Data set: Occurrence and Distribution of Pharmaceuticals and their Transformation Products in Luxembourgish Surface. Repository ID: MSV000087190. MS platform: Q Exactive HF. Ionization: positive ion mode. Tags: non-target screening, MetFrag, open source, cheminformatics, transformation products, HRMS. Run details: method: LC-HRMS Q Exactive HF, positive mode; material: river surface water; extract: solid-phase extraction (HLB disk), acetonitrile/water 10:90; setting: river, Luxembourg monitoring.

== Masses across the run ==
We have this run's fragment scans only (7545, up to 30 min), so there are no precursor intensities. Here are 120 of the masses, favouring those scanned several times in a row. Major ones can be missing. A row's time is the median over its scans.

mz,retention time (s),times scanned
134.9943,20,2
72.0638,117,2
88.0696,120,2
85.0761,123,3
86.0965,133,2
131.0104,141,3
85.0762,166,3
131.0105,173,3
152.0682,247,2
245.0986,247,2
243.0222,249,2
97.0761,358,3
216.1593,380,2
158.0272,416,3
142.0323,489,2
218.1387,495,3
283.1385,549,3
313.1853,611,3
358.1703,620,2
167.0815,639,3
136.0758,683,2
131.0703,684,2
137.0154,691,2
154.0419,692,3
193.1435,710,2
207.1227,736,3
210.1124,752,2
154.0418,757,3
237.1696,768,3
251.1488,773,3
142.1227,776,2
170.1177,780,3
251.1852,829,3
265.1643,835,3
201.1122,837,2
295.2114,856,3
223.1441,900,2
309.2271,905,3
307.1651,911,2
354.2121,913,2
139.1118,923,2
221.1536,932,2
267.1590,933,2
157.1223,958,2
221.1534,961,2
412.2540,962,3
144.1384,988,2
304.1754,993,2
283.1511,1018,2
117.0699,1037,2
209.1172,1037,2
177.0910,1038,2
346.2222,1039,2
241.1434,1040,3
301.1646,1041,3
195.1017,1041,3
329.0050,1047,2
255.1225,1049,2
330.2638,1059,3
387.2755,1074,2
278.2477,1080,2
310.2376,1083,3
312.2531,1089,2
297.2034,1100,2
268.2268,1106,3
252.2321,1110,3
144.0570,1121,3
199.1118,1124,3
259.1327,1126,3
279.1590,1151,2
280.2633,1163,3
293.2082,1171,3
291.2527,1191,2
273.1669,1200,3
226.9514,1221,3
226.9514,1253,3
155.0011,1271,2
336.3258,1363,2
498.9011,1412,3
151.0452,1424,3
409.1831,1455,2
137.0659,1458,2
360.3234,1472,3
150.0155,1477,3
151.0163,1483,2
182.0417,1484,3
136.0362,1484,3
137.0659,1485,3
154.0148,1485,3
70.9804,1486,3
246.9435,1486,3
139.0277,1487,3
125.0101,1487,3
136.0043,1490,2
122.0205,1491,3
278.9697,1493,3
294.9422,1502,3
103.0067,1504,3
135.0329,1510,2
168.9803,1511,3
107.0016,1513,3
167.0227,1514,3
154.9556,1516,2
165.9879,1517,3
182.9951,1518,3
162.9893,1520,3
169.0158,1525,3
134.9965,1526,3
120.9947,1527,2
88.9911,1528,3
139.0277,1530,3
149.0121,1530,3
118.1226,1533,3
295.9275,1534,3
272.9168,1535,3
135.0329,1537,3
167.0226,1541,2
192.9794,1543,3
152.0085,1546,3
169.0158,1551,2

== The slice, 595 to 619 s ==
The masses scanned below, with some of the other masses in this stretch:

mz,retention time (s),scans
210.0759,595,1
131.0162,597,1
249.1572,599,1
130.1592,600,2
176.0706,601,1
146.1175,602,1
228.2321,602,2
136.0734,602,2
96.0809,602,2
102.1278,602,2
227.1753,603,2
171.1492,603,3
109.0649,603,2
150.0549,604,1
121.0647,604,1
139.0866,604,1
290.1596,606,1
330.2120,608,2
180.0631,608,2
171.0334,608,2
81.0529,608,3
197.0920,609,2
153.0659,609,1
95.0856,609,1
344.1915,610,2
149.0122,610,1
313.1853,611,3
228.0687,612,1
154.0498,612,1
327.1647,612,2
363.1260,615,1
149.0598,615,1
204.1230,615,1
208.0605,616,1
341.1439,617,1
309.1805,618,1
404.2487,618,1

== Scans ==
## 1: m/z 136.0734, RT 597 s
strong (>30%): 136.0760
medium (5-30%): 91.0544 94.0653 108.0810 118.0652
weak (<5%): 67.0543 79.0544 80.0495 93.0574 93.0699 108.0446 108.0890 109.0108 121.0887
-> Ion formula C8H10NO+; adduct and structure open.
Peak formulas, by exact mass:
  67.0543: C5H7+ (C3H3NO lost)
  79.0544: C6H7+ (C2H3NO lost)
  80.0495: C5H6N+ (C3H4O lost)
  91.0544: C7H7+ (CH3NO lost)
  93.0699: C7H9+ (HNCO lost)
  94.0653: C6H8N+ (C2H2O lost)
  108.0446: C6H6NO+ (C2H4 lost)
  108.0810: C7H10N+ (CO lost)
  118.0652: C8H8N+ (H2O lost)
  136.0760: C8H10NO+ (precursor)

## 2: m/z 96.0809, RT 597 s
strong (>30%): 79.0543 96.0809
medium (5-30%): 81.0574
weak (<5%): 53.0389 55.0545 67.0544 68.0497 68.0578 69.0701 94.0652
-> Ion formula C6H10N+; adduct and structure open.
Peak formulas, by exact mass:
  55.0545: C4H7+ (C2H3N lost)
  68.0497: C4H6N+ (C2H4 lost)
  69.0701: C5H9+ (HCN lost)
  79.0543: C6H7+ (NH3 lost)
  96.0809: C6H10N+ (precursor)

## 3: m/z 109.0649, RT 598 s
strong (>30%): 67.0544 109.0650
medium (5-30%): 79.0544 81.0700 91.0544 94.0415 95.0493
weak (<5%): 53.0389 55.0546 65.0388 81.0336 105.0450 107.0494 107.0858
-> Ion formula C7H9O+; adduct and structure open.
Peak formulas, by exact mass:
  53.0389: C4H5+ (C3H4O lost)
  55.0546: C4H7+ (C3H2O lost)
  65.0388: C5H5+ (C2H4O lost)
  67.0544: C5H7+ (C2H2O lost)
  79.0544: C6H7+ (CH2O lost)
  81.0336: C5H5O+ (C2H4 lost)
  81.0700: C6H9+ (CO lost)
  91.0544: C7H7+ (H2O lost)
  94.0415: C6H6O+•
  95.0493: C6H7O+ (CH2 lost)
  109.0650: C7H9O+ (precursor)

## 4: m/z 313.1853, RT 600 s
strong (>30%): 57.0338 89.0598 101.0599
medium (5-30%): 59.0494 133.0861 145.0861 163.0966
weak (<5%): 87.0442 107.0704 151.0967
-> Likely formula C13H28O8 ([M+H]+, ion C13H29O8+). Likely class: Glycerolipids.
Ranked candidates for C13H28O8 [M+H]+:
  OCCOCCOCCOCC(O)COCCOCCO (in silico): 13%
  OCCOCCOCCOCC(CO)OCCOCCO: 8%
  OCCOCCOCC(COCCO)OCCOCCO: 4%
  pentaerythritol ethoxylate (3/4 EO/OH), OCCOCC(COCCO)(COCCO)COCCO: 3%
  other: 72%
Peak formulas, by exact mass:
  57.0338: C3H5O+
  59.0494: C3H7O+
  89.0598: C4H9O2+
  101.0599: C5H9O2+
  133.0861: C6H13O3+
  145.0861: C7H13O3+
  163.0966: C7H15O4+

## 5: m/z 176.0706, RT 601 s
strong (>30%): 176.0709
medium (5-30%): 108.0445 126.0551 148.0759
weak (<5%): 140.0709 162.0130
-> Ion formula C10H10NO2+; adduct and structure open.
Peak formulas, by exact mass:
  108.0445: C6H6NO+ (C4H4O lost)
  126.0551: C6H8NO2+ (C4H2 lost)
  148.0759: C9H10NO+ (CO lost)
  176.0709: C10H10NO2+ (precursor)

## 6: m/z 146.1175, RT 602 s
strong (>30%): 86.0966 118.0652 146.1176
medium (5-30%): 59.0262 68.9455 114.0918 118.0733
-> Ion formula C7H16NO2+; adduct and structure open. Likely class: Carboxylic acids and derivatives.
Peak formulas, by exact mass:
  86.0966: C5H12N+ (C2H4O2 lost)
  114.0918: C6H12NO+ (CH4O lost)
  146.1176: C7H16NO2+ (precursor)

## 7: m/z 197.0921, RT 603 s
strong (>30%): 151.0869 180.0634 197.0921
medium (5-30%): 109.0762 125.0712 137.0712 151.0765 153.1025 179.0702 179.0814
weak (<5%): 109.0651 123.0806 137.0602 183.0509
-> Ion formula C9H13N2O3+; adduct and structure open.
Peak formulas, by exact mass:
  109.0651: C7H9O+ (C2H4N2O2 lost)
  109.0762: C6H9N2+ (C3H4O3 lost)
  123.0806: C8H11O+ (CH2N2O2 lost)
  125.0712: C6H9N2O+ (C3H4O2 lost)
  137.0602: C8H9O2+ (CH4N2O lost)
  137.0712: C7H9N2O+ (C2H4O2 lost)
  151.0869: C8H11N2O+ (CH2O2 lost)
  153.1025: C8H13N2O+ (CO2 lost)
  179.0814: C9H11N2O2+ (H2O lost)
  197.0921: C9H13N2O3+ (precursor)

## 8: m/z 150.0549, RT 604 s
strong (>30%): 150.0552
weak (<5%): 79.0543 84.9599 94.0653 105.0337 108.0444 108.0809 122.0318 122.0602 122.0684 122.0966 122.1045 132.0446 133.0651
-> Likely formula C8H7NO2 ([M+H]+, ion C8H8NO2+).

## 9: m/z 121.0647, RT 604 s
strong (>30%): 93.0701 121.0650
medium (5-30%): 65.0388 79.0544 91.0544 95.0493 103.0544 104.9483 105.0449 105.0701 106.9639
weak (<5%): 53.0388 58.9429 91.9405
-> Ion formula C8H9O+; adduct and structure open.
Peak formulas, by exact mass:
  53.0388: C4H5+ (C4H4O lost)
  65.0388: C5H5+ (C3H4O lost)
  79.0544: C6H7+ (C2H2O lost)
  91.0544: C7H7+ (CH2O lost)
  93.0701: C7H9+ (CO lost)
  95.0493: C6H7O+ (C2H2 lost)
  103.0544: C8H7+ (H2O lost)
  121.0650: C8H9O+ (precursor)

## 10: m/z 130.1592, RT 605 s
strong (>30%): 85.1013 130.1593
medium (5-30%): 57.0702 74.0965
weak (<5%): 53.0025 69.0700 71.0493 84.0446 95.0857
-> Ion formula C8H20N+; adduct and structure open. Likely class: Organonitrogen compounds.
Peak formulas, by exact mass:
  57.0702: C4H9+ (C4H11N lost)
  69.0700: C5H9+
  74.0965: C4H12N+ (C4H8 lost)
  85.1013: C6H13+ (C2H7N lost)
  130.1593: C8H20N+ (precursor)

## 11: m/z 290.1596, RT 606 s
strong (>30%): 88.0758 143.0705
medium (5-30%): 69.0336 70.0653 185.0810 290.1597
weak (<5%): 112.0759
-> Likely formula C13H23NO6 ([M+H]+, ion C13H24NO6+).
Peak formulas, by exact mass:
  69.0336: C4H5O+
  70.0653: C4H8N+
  88.0758: C4H10NO+
  143.0705: C7H11O3+
  185.0810: C9H13O4+
  290.1597: C13H24NO6+ (precursor)

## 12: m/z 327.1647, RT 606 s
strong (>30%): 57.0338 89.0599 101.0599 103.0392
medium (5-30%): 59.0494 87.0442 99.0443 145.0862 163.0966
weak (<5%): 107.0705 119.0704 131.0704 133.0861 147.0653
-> Likely formula C13H26O9 ([M+H]+, ion C13H27O9+).
Peak formulas, by exact mass:
  57.0338: C3H5O+
  59.0494: C3H7O+
  87.0442: C4H7O2+
  89.0599: C4H9O2+
  99.0443: C5H7O2+
  101.0599: C5H9O2+
  103.0392: C4H7O3+
  107.0705: C4H11O3+
  119.0704: C5H11O3+
  145.0862: C7H13O3+
  147.0653: C6H11O4+
  163.0966: C7H15O4+

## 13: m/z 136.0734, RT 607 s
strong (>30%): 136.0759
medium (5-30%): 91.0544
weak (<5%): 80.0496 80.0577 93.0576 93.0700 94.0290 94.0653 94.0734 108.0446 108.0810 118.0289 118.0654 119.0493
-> Ion formula C8H10NO+; adduct and structure open.
Peak formulas, by exact mass:
  80.0496: C5H6N+ (C3H4O lost)
  91.0544: C7H7+ (CH3NO lost)
  93.0700: C7H9+ (HNCO lost)
  94.0290: C5H4NO+ (C3H6 lost)
  94.0653: C6H8N+ (C2H2O lost)
  108.0446: C6H6NO+ (C2H4 lost)
  108.0810: C7H10N+ (CO lost)
  118.0654: C8H8N+ (H2O lost)
  119.0493: C8H7O+ (NH3 lost)
  136.0759: C8H10NO+ (precursor)

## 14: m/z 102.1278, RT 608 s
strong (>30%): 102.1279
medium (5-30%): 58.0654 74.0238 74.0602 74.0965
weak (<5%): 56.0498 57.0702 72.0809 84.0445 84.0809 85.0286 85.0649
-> Likely formula C6H15N ([M+H]+, ion C6H16N+). Likely class: Organonitrogen compounds.
Ranked candidates for C6H15N [M+H]+:
  Triethylamine, CCN(CC)CC: 57%
  hexylamine, CCCCCCN: 4%
  other: 39%
Peak formulas, by exact mass:
  57.0702: C4H9+ (C2H7N lost)
  58.0654: C3H8N+ (C3H8 lost)
  72.0809: C4H10N+ (C2H6 lost)
  74.0965: C4H12N+ (C2H4 lost)
  102.1279: C6H16N+ (precursor)

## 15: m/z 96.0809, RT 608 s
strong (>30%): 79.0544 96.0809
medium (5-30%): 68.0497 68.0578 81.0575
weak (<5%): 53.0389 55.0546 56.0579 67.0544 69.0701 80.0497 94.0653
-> Ion formula C6H10N+; adduct and structure open.
Peak formulas, by exact mass:
  55.0546: C4H7+ (C2H3N lost)
  67.0544: C5H7+ (CH3N lost)
  68.0497: C4H6N+ (C2H4 lost)
  69.0701: C5H9+ (HCN lost)
  79.0544: C6H7+ (NH3 lost)
  96.0809: C6H10N+ (precursor)

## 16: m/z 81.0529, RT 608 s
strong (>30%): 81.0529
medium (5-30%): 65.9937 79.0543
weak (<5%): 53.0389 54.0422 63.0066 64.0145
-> Ion formula probably C5H6N+. The selected precursor is its M+1 isotope peak.

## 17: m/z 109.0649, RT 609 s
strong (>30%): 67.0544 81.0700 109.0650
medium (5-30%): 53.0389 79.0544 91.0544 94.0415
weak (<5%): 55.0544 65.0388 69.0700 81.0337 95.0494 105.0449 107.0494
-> Ion formula C7H9O+; adduct and structure open.
Peak formulas, by exact mass:
  53.0389: C4H5+ (C3H4O lost)
  55.0544: C4H7+ (C3H2O lost)
  65.0388: C5H5+ (C2H4O lost)
  67.0544: C5H7+ (C2H2O lost)
  79.0544: C6H7+ (CH2O lost)
  81.0337: C5H5O+ (C2H4 lost)
  81.0700: C6H9+ (CO lost)
  91.0544: C7H7+ (H2O lost)
  94.0415: C6H6O+•
  95.0494: C6H7O+ (CH2 lost)
  109.0650: C7H9O+ (precursor)

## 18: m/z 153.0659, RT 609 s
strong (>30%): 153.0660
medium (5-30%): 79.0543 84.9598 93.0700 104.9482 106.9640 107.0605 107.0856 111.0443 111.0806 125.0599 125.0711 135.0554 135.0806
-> Likely formula C7H8N2O2 ([M+H]+, ion C7H9N2O2+).

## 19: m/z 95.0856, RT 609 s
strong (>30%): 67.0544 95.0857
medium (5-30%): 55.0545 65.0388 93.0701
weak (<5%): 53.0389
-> Ion formula C7H11+; adduct and structure open.
Peak formulas, by exact mass:
  55.0545: C4H7+ (C3H4 lost)
  65.0388: C5H5+ (C2H6 lost)
  67.0544: C5H7+ (C2H4 lost)
  95.0857: C7H11+ (precursor)

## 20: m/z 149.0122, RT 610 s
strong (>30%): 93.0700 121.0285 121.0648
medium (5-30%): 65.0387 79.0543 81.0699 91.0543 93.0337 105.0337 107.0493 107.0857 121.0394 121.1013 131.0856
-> No confident formula. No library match.

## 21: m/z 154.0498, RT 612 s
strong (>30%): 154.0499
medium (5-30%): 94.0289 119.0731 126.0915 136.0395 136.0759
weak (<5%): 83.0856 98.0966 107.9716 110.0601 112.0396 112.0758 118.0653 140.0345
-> Likely formula C7H7NO3 ([M+H]+, ion C7H8NO3+).

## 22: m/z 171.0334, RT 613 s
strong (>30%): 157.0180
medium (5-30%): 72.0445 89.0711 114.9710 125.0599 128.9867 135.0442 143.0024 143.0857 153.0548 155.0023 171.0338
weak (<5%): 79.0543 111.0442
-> Likely calcium adduct ion: CaC7H10NNa+.

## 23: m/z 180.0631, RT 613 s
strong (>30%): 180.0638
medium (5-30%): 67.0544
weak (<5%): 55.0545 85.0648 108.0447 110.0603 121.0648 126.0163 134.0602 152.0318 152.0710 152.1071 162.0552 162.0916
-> Ion formula probably C7H9F3NO+.
Ranked candidates for C7H8F3NO [M+H]+:
  O=C(N1C=CCCC1)C(F)(F)F (in silico): 13%
  other: 87%
Peak formulas, by exact mass:
  55.0545: C4H7+
  67.0544: C5H7+
  85.0648: C5H9O+ (C2F3N lost)
  110.0603: C6H8NO+ (CHF3 lost)
  126.0163: C3H3F3NO+ (C4H6 lost)
  152.0318: C5H5F3NO+ (C2H4 lost)
  180.0638: C7H9F3NO+ (precursor)

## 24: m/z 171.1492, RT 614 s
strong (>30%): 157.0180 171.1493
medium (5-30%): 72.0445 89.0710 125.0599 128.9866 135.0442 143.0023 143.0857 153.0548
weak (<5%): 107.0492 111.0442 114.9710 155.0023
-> Ion formula probably C9H19N2O+. Much of the strong signal is not assigned to this ion.

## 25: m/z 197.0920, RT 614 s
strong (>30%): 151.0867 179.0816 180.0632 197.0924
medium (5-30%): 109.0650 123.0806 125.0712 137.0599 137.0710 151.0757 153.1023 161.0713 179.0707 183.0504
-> Neutral losses: H2O to 179.0816, CO2 to 153.1023, CH2O2 to 151.0867. No confident formula. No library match.

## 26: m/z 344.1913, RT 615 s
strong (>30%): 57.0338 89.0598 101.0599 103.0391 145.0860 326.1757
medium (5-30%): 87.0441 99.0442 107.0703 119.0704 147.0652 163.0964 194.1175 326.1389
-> Elutes with scan 12, and the two masses fit one molecule, C13H26O9, as [M+H]+ there and [M+NH4]+ here. From this scan alone: Candidate ion formulas, none certain: C13H30NO9+, score 0.52. Under C13H30NO9+: peaks explained: 194.1175 C11H16NO2+, 163.0964 C7H15O4+, 147.0652 C6H11O4+, 145.0860 C7H13O3+, 119.0704 C5H11O3+, 107.0703 C4H11O3+, 103.0391 C4H7O3+, 101.0599 C5H9O2+, 99.0442 C5H7O2+, 89.0598 C4H9O2+, 87.0441 C4H7O2+, 57.0338 C3H5O+. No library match.

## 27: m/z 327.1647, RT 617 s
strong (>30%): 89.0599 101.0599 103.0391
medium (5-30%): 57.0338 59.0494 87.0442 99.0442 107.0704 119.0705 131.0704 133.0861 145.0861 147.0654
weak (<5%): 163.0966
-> Likely formula C13H26O9 ([M+H]+, ion C13H27O9+).
Peak formulas, by exact mass:
  57.0338: C3H5O+
  59.0494: C3H7O+
  87.0442: C4H7O2+
  89.0599: C4H9O2+
  99.0442: C5H7O2+
  101.0599: C5H9O2+
  103.0391: C4H7O3+
  107.0704: C4H11O3+
  119.0705: C5H11O3+
  131.0704: C6H11O3+
  133.0861: C6H13O3+
  145.0861: C7H13O3+
  147.0654: C6H11O4+

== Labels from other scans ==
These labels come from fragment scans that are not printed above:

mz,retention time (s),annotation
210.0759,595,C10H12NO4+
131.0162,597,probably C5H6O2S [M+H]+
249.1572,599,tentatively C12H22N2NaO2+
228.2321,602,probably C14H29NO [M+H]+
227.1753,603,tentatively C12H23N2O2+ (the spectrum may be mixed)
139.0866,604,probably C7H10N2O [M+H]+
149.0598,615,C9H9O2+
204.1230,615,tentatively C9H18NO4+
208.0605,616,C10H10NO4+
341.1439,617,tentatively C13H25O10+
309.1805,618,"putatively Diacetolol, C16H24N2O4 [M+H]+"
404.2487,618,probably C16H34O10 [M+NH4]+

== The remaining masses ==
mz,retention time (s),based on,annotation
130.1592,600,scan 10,C8H20N+
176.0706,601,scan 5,C10H10NO2+
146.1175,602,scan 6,C7H16NO2+
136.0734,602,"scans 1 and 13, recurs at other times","C8H10NO+ (perhaps background, or a peak's tail)"
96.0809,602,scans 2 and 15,C6H10N+
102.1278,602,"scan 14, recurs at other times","probably C6H15N [M+H]+ (perhaps background, or a peak's tail)"
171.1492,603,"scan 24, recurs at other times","tentatively C9H19N2O+ (the spectrum may be mixed) (perhaps background, or a peak's tail)"
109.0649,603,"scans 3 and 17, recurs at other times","C7H9O+ (perhaps background, or a peak's tail)"
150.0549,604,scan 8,probably C8H7NO2 [M+H]+
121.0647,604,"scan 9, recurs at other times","C8H9O+ (perhaps background, or a peak's tail)"
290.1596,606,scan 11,probably C13H23NO6 [M+H]+
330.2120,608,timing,probably [M+NH4]+ of the molecule that gives 313.1853 (C13H28O8)
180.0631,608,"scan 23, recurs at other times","tentatively C7H9F3NO+ (perhaps background, or a peak's tail)"
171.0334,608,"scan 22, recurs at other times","probably a calcium adduct ion (perhaps background, or a peak's tail)"
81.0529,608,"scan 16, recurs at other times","perhaps an isotope peak of C5H6N+ (perhaps background, or a peak's tail)"
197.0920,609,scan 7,C9H13N2O3+
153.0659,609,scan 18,probably C7H8N2O2 [M+H]+
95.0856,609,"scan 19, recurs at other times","C7H11+ (perhaps background, or a peak's tail)"
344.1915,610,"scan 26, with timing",probably [M+NH4]+ of the molecule that gives 327.1647 (C13H26O9)
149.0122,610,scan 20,not assigned
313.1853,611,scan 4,probably C13H28O8 [M+H]+
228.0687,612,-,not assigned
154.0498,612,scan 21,probably C7H7NO3 [M+H]+
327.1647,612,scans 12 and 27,probably C13H26O9 [M+H]+
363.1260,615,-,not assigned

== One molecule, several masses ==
- At 611 s, 2 masses probably come from one molecule, C13H28O8: 313.1853 [M+H]+ and 330.2120 [M+NH4]+.
- At 612 s, 2 masses probably come from one molecule, C13H26O9: 327.1647 [M+H]+ and 344.1915 [M+NH4]+.